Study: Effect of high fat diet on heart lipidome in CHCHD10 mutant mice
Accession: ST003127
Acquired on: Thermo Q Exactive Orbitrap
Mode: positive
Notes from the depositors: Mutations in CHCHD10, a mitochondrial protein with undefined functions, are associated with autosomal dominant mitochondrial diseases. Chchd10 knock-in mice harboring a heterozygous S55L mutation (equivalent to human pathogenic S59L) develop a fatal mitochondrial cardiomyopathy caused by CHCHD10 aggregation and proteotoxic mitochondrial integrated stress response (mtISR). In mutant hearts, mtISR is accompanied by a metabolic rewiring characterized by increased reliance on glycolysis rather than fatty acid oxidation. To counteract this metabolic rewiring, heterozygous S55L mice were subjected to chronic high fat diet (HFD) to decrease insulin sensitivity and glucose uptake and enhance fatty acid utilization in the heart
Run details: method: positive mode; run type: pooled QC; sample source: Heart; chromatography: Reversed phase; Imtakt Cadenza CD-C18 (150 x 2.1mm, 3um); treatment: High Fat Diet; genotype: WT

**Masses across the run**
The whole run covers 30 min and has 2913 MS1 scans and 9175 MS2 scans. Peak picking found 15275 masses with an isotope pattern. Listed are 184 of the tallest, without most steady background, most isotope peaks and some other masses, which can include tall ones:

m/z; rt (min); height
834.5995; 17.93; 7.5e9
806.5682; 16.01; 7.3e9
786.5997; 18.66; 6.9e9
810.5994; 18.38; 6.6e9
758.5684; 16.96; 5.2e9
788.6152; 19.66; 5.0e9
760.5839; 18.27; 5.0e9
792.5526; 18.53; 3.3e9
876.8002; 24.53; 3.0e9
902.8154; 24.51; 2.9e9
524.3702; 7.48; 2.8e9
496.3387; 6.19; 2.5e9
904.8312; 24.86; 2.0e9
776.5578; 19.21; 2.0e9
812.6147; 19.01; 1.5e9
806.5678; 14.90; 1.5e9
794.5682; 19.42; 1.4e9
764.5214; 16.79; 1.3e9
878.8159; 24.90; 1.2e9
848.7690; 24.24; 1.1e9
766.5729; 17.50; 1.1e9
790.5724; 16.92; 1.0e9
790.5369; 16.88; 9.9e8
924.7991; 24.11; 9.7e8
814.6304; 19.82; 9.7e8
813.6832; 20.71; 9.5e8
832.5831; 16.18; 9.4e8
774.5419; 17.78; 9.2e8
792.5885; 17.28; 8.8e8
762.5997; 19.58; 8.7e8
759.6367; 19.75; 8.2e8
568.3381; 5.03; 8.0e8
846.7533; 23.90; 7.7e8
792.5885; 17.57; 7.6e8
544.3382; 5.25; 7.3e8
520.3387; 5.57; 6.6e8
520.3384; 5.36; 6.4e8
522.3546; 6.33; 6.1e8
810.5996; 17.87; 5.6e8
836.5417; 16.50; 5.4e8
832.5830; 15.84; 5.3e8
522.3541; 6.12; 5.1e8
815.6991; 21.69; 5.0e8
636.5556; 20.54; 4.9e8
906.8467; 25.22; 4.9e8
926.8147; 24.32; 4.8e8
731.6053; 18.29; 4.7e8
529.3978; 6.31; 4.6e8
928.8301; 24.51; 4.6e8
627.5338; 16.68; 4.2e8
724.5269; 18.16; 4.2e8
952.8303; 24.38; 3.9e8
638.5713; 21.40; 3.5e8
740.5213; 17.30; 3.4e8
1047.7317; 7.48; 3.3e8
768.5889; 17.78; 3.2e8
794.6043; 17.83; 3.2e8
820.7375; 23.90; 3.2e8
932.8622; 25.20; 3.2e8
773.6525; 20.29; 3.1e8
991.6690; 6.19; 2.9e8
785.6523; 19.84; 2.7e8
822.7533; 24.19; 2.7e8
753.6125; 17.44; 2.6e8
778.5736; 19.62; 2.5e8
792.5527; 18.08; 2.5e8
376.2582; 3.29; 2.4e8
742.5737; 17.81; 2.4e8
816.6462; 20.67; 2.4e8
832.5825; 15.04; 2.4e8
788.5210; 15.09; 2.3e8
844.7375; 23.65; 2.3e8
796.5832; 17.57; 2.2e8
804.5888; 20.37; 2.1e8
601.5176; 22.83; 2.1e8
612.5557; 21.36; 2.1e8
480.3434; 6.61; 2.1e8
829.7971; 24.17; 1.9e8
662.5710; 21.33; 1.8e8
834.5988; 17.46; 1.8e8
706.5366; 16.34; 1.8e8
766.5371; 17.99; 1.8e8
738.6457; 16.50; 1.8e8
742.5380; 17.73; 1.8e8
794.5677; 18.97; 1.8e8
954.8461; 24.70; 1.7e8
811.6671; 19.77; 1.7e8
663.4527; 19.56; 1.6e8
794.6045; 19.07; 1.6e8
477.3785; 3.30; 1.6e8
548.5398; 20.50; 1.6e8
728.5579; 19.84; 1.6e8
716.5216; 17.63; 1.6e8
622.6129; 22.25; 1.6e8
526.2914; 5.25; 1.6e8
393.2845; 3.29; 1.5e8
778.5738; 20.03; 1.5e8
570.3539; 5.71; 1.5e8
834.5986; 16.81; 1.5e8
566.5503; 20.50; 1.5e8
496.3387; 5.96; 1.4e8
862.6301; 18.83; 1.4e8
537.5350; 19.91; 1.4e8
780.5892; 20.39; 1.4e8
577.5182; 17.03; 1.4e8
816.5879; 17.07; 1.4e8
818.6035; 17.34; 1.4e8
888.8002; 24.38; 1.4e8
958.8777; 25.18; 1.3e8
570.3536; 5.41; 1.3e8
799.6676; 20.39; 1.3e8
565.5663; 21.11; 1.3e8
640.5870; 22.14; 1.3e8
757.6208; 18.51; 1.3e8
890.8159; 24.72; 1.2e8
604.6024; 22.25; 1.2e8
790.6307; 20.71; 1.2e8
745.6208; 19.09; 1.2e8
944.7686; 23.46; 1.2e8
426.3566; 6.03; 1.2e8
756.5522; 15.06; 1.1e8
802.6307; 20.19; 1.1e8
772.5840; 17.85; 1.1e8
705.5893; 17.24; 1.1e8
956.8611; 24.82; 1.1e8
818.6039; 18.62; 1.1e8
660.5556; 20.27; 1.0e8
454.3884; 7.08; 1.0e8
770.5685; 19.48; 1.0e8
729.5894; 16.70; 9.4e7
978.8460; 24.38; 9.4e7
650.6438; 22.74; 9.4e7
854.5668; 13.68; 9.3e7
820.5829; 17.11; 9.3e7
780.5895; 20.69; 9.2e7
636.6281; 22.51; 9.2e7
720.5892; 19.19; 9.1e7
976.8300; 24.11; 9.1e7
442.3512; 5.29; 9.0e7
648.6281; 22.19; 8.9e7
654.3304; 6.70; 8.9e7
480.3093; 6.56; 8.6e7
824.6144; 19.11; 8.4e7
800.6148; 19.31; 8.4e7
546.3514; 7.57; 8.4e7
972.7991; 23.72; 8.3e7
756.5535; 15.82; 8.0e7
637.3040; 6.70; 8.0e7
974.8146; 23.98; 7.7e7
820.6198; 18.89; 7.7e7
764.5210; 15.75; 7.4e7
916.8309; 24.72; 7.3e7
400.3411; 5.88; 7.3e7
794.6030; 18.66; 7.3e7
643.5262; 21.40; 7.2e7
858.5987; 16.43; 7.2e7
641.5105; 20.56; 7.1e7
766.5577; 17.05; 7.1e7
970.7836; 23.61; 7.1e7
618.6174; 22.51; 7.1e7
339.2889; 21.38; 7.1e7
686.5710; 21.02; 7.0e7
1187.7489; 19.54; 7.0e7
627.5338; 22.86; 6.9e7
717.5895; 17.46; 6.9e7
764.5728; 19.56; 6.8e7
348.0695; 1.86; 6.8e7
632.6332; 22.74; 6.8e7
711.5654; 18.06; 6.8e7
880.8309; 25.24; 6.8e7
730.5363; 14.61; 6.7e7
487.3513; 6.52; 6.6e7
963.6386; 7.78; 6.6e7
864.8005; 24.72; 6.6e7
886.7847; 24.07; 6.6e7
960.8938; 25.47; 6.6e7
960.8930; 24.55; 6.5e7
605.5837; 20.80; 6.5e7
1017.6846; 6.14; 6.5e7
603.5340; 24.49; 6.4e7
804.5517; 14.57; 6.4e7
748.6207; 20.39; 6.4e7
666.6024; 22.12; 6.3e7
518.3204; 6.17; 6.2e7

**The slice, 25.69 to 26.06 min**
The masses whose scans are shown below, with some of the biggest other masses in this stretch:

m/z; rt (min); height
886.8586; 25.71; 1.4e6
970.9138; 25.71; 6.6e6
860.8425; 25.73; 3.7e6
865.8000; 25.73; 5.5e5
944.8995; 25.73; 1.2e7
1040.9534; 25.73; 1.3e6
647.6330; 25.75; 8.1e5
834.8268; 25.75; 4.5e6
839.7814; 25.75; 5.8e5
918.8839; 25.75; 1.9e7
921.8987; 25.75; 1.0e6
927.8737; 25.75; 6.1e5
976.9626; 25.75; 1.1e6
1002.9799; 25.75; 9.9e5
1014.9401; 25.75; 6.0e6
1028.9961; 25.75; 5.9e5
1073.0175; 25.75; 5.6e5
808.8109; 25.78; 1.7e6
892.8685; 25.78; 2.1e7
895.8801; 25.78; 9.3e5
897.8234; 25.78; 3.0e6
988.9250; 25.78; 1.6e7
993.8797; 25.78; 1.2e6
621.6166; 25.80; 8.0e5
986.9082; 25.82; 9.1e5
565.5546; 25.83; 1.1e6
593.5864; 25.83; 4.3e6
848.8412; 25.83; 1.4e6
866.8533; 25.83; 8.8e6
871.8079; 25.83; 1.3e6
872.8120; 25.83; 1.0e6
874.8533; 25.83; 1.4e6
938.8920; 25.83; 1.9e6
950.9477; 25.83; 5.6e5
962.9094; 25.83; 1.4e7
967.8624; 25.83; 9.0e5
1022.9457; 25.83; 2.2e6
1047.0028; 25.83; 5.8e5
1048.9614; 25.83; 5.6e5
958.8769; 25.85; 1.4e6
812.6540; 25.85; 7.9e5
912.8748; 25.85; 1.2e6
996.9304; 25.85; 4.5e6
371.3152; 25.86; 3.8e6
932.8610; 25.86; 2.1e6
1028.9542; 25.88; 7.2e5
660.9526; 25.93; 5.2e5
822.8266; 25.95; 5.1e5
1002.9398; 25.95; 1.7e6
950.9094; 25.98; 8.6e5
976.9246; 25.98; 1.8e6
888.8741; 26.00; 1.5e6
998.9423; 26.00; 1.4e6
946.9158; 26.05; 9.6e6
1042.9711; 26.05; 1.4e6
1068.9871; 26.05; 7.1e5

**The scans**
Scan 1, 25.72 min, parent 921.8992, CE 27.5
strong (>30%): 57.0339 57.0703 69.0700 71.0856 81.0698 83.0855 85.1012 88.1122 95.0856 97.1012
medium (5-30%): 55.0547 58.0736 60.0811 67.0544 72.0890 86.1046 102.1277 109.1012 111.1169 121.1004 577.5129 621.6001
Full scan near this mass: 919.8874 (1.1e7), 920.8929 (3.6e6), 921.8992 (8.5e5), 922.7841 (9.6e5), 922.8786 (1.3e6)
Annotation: By mass alone: 97.1012 C7H13+, 85.1012 C6H13+, 83.0855 C6H11+, 71.0856 C5H11+, 57.0703 C4H9+. No confident formula. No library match.

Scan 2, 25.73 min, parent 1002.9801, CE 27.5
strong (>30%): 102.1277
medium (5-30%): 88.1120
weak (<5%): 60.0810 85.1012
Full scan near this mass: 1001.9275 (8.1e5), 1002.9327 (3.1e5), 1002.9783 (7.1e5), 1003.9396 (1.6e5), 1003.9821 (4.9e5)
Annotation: By mass alone: 102.1277 C6H16N+, 88.1120 C5H14N+. No confident formula. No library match.

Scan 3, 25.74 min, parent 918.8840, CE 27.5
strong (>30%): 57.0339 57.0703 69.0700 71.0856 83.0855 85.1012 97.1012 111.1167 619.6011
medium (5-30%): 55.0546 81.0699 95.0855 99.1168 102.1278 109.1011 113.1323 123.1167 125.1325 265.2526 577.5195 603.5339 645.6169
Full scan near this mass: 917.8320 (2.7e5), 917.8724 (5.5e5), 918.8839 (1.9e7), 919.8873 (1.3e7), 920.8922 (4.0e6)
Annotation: Fragment formulas: 85.1012 C6H13+, 71.0856 C5H11+, 57.0703 C4H9+. Best ion formula, uncertain: C59H116NO5+.

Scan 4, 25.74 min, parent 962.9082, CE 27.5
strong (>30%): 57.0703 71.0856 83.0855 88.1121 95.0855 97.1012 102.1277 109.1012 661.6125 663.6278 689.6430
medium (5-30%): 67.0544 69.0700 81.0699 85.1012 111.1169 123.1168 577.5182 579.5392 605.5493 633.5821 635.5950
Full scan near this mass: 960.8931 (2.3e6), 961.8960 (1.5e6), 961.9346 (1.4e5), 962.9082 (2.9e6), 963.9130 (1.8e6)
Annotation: Assigned product ions: 663.6278 C43H83O4+, 661.6125 C43H81O4+, 95.0855 C7H11+, 83.0855 C6H11+, 71.0856 C5H11+, 57.0703 C4H9+. Composition C61H120NO6+; not identified further. Likely class: Glycerolipids.

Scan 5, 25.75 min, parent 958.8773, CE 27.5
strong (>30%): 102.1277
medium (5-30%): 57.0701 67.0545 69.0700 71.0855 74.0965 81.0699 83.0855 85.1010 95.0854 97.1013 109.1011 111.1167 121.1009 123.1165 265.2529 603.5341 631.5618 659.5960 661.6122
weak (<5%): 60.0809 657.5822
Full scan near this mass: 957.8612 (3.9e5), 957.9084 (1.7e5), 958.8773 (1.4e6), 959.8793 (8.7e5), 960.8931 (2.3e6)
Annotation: Fragment formulas: 659.5960 C43H79O4+, 603.5341 C39H71O4+, 109.1011 C8H13+, 95.0854 C7H11+, 83.0855 C6H11+, 81.0699 C6H9+. Composition C61H116NO6+; not identified further.

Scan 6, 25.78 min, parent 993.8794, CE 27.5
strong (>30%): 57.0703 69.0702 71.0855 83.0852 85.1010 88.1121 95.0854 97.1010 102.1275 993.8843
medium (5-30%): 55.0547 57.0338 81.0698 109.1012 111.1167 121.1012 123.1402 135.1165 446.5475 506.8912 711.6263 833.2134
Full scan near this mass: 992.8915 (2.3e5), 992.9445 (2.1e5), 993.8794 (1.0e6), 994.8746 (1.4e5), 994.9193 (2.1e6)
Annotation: Best ion formula, uncertain: C63H118NaO6+.

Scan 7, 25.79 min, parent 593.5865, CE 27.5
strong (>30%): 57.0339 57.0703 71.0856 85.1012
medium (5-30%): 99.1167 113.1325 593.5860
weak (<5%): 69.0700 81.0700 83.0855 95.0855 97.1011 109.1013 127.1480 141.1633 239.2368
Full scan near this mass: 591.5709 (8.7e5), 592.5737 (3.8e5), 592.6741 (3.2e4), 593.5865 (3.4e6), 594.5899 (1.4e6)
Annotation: The ion is best explained as C39H77O3+.

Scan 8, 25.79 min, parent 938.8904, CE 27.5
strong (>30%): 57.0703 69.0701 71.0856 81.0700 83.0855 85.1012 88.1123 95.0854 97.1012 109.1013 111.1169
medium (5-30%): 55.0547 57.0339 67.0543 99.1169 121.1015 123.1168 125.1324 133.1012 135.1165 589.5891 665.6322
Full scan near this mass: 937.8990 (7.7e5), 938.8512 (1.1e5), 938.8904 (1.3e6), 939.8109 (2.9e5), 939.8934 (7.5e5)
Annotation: By mass alone: 97.1012 C7H13+, 83.0855 C6H11+, 71.0856 C5H11+, 69.0701 C5H9+, 57.0703 C4H9+. No confident formula. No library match.

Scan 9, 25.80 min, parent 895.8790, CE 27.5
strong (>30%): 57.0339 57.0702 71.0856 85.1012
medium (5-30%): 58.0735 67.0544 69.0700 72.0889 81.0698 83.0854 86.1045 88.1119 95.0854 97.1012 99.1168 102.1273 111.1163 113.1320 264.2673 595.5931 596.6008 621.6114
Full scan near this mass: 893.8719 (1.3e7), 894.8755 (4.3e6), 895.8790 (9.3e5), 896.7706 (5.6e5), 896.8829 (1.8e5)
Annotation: By mass alone: 85.1012 C6H13+, 83.0854 C6H11+, 71.0856 C5H11+, 57.0702 C4H9+, 57.0339 C3H5O+. No confident formula. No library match.

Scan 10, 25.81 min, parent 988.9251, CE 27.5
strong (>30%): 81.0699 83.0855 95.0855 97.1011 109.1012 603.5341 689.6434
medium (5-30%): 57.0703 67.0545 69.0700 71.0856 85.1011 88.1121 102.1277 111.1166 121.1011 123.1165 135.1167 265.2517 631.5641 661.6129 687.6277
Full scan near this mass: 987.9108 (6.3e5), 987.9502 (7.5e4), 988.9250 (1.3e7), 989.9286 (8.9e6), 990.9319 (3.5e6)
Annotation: Fragment formulas: 689.6434 C45H85O4+, 95.0855 C7H11+. Composition C63H122NO6+; not identified further. Likely class: Glycerolipids.

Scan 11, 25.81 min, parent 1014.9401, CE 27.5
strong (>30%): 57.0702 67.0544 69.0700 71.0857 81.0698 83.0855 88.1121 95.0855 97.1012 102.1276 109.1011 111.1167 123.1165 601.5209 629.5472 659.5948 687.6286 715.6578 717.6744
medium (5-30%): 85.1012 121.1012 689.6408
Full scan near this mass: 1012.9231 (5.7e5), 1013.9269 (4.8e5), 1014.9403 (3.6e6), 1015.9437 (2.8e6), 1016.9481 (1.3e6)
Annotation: Assigned product ions: 715.6578 C47H87O4+, 95.0855 C7H11+, 81.0698 C6H9+. Composition C65H124NO6+; not identified further. Likely class: Glycerolipids.

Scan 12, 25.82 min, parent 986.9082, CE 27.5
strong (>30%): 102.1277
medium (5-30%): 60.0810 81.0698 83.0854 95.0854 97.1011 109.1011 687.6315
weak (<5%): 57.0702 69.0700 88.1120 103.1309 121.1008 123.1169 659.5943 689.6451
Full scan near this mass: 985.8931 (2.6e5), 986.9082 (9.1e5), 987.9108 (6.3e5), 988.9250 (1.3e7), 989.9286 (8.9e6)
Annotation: Assigned ions: 659.5943 C43H79O4+, 109.1011 C8H13+, 97.1011 C7H13+, 95.0854 C7H11+, 83.0854 C6H11+, 81.0698 C6H9+. Composition C63H120NO6+; not identified further. Likely class: Glycerolipids.

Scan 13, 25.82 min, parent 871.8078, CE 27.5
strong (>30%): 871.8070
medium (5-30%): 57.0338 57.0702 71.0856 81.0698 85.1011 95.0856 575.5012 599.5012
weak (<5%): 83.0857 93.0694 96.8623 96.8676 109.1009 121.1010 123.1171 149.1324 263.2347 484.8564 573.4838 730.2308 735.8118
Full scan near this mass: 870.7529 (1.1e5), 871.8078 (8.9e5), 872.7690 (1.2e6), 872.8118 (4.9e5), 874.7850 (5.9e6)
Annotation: By mass alone: 95.0856 C7H11+, 85.1011 C6H13+, 81.0698 C6H9+, 71.0856 C5H11+, 57.0702 C4H9+. No confident formula. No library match.

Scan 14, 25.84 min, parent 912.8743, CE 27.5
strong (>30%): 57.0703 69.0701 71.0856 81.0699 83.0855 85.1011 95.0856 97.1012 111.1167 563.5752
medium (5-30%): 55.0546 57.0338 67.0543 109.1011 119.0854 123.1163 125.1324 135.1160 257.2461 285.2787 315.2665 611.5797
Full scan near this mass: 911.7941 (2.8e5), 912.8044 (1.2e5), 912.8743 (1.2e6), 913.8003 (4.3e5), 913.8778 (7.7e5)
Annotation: By mass alone: 97.1012 C7H13+, 85.1011 C6H13+, 83.0855 C6H11+, 71.0856 C5H11+, 57.0703 C4H9+. No confident formula. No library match.

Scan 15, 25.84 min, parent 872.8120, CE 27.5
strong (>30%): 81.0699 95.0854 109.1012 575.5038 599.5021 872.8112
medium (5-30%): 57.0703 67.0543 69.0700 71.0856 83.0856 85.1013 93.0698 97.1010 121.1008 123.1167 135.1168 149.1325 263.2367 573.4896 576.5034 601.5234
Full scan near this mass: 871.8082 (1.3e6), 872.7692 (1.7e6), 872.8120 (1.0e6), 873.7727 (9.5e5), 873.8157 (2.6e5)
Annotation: By mass alone: 109.1012 C8H13+, 95.0854 C7H11+, 83.0856 C6H11+, 81.0699 C6H9+, 67.0543 C5H7+. No confident formula. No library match. The spectrum may be mixed.

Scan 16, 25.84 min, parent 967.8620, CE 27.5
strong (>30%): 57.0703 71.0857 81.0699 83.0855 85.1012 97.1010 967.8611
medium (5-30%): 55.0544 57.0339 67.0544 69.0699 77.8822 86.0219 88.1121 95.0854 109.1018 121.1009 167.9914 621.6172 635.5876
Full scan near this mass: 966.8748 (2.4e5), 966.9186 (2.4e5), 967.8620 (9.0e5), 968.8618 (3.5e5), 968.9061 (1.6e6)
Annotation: Best ion formula, uncertain: C61H116NaO6+.

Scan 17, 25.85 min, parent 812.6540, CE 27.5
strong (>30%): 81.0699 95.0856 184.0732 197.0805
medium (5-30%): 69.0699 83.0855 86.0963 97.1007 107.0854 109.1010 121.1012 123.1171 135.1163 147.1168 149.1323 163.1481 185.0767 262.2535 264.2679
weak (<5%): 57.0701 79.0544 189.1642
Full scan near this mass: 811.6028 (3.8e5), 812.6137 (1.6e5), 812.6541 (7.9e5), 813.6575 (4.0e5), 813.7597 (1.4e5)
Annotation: Peaks explained: 197.0805 C10H13O4+, 95.0856 C7H11+, 81.0699 C6H9+. Level 4: C47H91NO7P+.

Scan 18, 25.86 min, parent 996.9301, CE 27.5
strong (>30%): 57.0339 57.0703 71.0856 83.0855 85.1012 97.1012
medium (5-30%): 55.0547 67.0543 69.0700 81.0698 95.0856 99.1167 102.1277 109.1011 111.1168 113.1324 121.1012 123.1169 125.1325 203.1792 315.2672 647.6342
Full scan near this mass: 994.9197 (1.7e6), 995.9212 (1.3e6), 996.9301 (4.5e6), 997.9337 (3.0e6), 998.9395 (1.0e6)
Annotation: Composition C65H122NO5+; not identified further. Another ion of the same compound would help confirm this.

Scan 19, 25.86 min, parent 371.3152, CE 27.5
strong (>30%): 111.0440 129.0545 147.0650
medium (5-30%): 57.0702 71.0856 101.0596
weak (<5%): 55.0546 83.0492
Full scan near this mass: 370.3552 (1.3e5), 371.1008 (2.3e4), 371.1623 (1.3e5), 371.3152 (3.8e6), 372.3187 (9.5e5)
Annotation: Assigned product ions: 147.0650 C6H11O4+, 129.0545 C6H9O3+, 111.0440 C6H7O2+. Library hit: Di(2-ethylhexyl) adipate; C22H42O4; [M+H]+; CCC(CCCC)COC(=O)CCCCC(=O)OCC(CC)CCCC.

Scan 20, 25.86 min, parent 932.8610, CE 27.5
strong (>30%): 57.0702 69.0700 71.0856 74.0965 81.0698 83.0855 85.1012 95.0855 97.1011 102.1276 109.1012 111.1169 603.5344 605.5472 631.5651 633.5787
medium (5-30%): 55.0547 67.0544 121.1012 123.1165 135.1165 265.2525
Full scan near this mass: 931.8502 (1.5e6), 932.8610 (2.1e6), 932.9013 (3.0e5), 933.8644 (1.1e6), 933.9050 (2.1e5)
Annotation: Peaks explained: 633.5787 C41H77O4+, 95.0855 C7H11+. Composition C59H114NO6+; not identified further. Likely class: Glycerolipids.

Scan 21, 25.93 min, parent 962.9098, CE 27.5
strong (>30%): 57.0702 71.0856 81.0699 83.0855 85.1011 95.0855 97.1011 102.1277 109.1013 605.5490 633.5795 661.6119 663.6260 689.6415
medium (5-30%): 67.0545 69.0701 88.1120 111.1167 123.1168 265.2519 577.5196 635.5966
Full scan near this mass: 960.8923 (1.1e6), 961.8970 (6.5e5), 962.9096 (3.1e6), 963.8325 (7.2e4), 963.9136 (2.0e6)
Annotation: Fragments: 663.6260 C43H83O4+, 661.6119 C43H81O4+, 109.1013 C8H13+, 95.0855 C7H11+. Composition C61H120NO6+; not identified further. Likely class: Glycerolipids.

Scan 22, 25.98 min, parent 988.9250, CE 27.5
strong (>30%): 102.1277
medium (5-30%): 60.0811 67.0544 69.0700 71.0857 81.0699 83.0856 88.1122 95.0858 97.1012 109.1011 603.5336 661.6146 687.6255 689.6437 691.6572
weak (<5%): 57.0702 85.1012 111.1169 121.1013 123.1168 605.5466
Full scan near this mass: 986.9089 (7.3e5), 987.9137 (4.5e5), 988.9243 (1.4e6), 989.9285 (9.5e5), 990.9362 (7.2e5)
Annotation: Peaks explained: 689.6437 C45H85O4+, 603.5336 C39H71O4+, 109.1011 C8H13+, 95.0858 C7H11+. Composition C63H122NO6+; not identified further. Likely class: Glycerolipids.

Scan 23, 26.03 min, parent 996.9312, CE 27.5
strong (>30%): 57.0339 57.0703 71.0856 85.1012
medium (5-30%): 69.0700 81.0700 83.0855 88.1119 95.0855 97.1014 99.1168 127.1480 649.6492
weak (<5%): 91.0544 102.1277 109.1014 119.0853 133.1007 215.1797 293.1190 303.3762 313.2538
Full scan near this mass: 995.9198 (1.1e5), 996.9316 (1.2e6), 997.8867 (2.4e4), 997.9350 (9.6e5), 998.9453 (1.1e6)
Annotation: Best ion formula, uncertain: C65H122NO5+. Another ion of the same compound would help confirm this.

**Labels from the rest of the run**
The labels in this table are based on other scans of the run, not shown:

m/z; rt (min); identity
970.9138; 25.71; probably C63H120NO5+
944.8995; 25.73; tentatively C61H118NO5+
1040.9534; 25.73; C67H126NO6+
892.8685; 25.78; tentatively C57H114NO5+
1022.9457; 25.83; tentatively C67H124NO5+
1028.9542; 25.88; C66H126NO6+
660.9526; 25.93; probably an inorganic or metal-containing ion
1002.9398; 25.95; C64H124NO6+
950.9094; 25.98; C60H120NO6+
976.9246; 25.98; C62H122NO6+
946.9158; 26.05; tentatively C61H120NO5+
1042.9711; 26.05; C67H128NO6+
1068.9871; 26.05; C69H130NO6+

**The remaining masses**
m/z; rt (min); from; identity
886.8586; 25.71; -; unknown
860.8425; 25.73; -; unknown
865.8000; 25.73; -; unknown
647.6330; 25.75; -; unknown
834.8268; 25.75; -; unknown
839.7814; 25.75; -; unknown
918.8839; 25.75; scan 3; tentatively C59H116NO5+
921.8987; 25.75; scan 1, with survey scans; probably an isotope peak of 918.8839
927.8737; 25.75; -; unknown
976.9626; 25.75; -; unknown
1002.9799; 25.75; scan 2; unknown
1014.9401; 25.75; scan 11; C65H124NO6+
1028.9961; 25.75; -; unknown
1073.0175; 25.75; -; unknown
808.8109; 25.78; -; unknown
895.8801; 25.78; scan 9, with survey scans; probably an isotope peak of 892.8685
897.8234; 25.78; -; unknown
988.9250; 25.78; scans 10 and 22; C63H122NO6+
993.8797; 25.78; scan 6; tentatively C63H118NaO6+
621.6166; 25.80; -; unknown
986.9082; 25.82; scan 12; C63H120NO6+
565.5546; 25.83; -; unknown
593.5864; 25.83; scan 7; C39H77O3+
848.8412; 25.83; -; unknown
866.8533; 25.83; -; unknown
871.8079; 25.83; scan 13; unknown
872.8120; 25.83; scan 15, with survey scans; probably an isotope peak of 871.8079
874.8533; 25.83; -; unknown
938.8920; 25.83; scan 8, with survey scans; probably an isotope peak of 936.8939
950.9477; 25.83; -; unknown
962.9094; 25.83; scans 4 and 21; C61H120NO6+
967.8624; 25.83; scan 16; tentatively C61H116NaO6+
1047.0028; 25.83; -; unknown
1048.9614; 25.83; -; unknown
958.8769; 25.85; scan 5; C61H116NO6+
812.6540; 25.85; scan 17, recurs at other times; C47H91NO7P+ (perhaps background, or a peak's tail)
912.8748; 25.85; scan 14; unknown
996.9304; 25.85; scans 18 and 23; probably C65H122NO5+
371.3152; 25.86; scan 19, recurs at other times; putatively Di(2-ethylhexyl) adipate, C22H42O4 [M+H]+, usually a lab contaminant (perhaps background, or a peak's tail)
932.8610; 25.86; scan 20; C59H114NO6+
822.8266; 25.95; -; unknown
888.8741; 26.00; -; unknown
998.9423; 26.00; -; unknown